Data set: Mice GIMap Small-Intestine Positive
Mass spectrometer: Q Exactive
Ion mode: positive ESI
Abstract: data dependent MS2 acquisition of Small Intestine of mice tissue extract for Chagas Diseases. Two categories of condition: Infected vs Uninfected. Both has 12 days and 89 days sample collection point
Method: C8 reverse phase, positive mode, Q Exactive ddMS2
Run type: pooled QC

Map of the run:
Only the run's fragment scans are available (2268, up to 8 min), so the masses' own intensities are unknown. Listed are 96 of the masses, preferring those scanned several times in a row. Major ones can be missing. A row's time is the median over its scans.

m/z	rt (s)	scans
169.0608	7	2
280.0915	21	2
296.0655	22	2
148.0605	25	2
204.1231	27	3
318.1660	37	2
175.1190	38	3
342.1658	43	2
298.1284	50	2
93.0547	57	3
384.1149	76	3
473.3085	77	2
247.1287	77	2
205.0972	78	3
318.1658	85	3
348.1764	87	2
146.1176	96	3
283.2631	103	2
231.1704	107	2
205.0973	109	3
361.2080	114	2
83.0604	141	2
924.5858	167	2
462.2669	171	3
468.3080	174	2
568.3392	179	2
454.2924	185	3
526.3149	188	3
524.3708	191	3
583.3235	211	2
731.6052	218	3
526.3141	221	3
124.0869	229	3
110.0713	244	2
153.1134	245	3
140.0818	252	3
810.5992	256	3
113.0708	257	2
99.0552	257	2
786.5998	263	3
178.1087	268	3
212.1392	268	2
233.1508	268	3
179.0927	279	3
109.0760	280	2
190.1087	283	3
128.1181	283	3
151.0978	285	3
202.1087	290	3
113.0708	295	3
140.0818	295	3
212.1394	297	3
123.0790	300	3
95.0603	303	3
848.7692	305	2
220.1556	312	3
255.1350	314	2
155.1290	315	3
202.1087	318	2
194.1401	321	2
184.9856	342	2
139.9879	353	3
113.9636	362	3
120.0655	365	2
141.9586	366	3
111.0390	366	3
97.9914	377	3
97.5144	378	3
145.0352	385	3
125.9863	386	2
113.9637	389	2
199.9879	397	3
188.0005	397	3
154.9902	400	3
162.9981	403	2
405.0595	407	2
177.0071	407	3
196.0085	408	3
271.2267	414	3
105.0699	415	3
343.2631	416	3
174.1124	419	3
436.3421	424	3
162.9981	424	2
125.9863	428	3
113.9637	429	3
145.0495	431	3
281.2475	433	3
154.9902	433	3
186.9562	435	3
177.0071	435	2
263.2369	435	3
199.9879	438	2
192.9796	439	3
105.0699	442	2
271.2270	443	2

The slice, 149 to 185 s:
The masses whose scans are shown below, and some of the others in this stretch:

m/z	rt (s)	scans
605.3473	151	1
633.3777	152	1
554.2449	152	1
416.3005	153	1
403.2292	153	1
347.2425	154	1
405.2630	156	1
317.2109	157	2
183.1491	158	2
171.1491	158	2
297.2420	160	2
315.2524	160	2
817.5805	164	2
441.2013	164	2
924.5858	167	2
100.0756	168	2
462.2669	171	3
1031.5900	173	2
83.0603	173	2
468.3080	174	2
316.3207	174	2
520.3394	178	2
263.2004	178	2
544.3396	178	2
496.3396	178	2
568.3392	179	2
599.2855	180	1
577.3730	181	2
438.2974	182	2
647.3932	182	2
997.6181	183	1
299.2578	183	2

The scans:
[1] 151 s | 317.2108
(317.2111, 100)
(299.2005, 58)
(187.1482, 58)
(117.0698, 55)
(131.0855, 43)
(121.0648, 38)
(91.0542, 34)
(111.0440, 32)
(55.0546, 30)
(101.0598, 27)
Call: Precursor loses H2O to 299.2005. Small ions: 131.0855 C10H11+, 121.0648 C8H9O+, 117.0698 C9H9+, 111.0440 C6H7O2+, 91.0542 C7H7+. Commonly read as 91.0542 (benzyl or tropylium), though other structures fit.

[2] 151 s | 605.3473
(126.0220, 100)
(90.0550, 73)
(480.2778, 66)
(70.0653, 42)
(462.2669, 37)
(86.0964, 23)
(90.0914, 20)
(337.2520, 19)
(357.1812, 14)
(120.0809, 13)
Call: Ion formula probably C29H53N2O9S+.

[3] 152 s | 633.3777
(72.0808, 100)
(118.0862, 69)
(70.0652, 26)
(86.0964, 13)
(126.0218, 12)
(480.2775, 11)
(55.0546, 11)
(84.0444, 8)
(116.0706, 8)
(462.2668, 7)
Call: Small ions: 118.0862 C5H12NO2+, 86.0964 C5H12N+, 72.0808 C4H10N+, 70.0652 C4H8N+, 55.0546 C4H7+. Commonly read as 70.0652 (proline immonium), though other structures fit.

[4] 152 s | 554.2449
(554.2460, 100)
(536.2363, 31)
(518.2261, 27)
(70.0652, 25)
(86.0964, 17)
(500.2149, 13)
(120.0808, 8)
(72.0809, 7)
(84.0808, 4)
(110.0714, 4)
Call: Precursor loses 3 H2O to 500.2149. Small ions: 120.0808 C8H10N+, 86.0964 C5H12N+, 84.0808 C5H10N+, 72.0809 C4H10N+, 70.0652 C4H8N+. Commonly read as 120.0808 (phenylalanine immonium), 70.0652 (proline immonium), though other structures fit. Formula candidates: C24H36N5O10+, score 0.17.

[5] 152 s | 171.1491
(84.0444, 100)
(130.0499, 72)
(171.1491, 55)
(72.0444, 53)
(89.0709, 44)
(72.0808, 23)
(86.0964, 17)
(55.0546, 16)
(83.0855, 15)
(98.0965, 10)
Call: Ion formula probably C9H19N2O+.

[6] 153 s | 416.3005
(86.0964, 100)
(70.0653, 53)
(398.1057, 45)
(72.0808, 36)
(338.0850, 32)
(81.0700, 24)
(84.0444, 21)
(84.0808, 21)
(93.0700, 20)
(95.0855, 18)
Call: Ion formula probably C22H42NO6+. Another ion of the same compound would help confirm this.

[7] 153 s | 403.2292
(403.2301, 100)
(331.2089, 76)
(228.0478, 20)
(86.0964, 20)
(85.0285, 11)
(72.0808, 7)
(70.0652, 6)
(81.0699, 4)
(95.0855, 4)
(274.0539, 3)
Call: Small ions: 86.0964 C5H12N+, 85.0285 C4H5O2+, 81.0699 C6H9+, 72.0808 C4H10N+, 70.0652 C4H8N+. Commonly read as 86.0964 (leucine or isoleucine immonium), though other structures fit.

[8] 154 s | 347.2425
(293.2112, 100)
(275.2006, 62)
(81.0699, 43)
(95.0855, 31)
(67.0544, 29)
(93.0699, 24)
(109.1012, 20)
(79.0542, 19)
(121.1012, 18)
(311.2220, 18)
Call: Precursor loses 2 H2O to 311.2220, 3 H2O to 293.2112. Likely formula C18H34O6 ([M+H]+, ion C18H35O6+). Likely class: Fatty Acyls.

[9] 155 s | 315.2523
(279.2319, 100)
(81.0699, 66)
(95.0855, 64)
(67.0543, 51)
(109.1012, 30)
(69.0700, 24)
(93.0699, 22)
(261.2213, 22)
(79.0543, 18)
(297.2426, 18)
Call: Precursor loses H2O to 297.2426, 2 H2O to 279.2319, 3 H2O to 261.2213. Tentatively the lipid FA 18:1;O2 (C18H34O4, [M+H]+).

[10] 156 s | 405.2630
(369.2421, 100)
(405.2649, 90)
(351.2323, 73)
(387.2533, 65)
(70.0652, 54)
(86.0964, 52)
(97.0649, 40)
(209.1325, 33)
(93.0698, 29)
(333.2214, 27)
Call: Precursor loses H2O to 387.2533, 2 H2O to 369.2421, 3 H2O to 351.2323. Small ions: 97.0649 C6H9O+, 93.0698 C7H9+, 86.0964 C5H12N+, 70.0652 C4H8N+. Commonly read as 86.0964 (leucine or isoleucine immonium), 70.0652 (proline immonium), though other structures fit.

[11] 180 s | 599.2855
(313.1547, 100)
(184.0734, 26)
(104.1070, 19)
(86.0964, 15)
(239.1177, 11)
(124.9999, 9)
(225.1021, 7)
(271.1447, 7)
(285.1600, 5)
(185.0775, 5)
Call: Likely formula C34H38N4O6 ([M+H]+, ion C34H39N4O6+). Likely class: Tetrapyrroles and derivatives. This scan alone may not settle the call.
Structure candidates for C34H38N4O6 [M+H]+, most likely first:
- C=CC1=C(C)C(=Cc2[nH]c(Cc3[nH]c(C=C4NC(=O)C(C)=C4C=C)c(C)c3CCC(=O)O)c(CCC(=O)OC)c2C)NC1=O (0.09)
- C=CC1=C(C)C(=O)NC1=Cc1[nH]c(C(C)c2[nH]c(C=C3NC(=O)C(C)=C3C=C)c(C)c2CCC(=O)O)c(CCC(=O)O)c1C (0.06)
- C=CC1=C(C)C(=Cc2[nH]c(Cc3[nH]c(C=C4NC(=O)C(C)=C4C=C)c(C)c3CCC(=O)OC)c(CCC(=O)O)c2C)NC1=O (0.06)
- C=CC1=C(C)C(=Cc2[nH]c(Cc3[nH]c(C=C4NC(=O)C(C=C)=C4C)c(C)c3CCC(=O)OC)c(CCC(=O)O)c2C)NC1=O (0.05)
- C=CC1=C(C)C(=O)NC1=Cc1[nH]c(Cc2[nH]c(C=C3NC(=O)C(C)=C3C=C)c(C)c2CCC(=O)OC)c(CCC(=O)O)c1C (0.03)
- none of these (0.71)

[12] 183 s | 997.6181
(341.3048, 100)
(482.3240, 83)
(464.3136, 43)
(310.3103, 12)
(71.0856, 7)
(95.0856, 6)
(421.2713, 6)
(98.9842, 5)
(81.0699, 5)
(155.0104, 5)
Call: Small ions: 95.0856 C7H11+, 71.0856 C5H11+.

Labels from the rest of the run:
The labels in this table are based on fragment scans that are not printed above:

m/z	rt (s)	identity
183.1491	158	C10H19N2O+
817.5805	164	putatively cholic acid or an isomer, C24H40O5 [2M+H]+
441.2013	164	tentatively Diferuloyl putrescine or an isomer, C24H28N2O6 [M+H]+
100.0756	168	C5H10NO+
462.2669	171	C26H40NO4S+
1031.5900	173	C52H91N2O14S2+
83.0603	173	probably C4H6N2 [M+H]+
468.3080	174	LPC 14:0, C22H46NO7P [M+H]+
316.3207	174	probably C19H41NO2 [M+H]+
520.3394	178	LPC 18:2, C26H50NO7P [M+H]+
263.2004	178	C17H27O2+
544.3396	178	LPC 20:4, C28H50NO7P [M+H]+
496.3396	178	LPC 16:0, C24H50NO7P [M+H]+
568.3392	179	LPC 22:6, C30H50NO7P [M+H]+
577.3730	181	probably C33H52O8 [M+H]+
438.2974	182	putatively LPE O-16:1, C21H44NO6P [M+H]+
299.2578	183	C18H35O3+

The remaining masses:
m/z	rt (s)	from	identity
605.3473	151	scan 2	tentatively C29H53N2O9S+
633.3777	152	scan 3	unknown
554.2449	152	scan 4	unknown
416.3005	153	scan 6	tentatively C22H42NO6+
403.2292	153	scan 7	unknown
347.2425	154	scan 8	probably C18H34O6 [M+H]+
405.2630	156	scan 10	unknown
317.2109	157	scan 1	unknown
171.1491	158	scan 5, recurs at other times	tentatively C9H19N2O+ (perhaps background, or a peak's tail)
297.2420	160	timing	probably [M+H-H2O]+ of the molecule that gives 315.2524 (tentatively FA 18:1;O2)
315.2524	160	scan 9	tentatively FA 18:1;O2, C18H34O4 [M+H]+
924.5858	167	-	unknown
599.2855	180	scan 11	probably C34H38N4O6 [M+H]+
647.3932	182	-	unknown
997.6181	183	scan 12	unknown

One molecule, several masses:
- At 160 s, 2 masses probably come from one molecule, tentatively FA 18:1;O2 (C18H34O4): 315.2524 [M+H]+ and 297.2420 [M+H-H2O]+.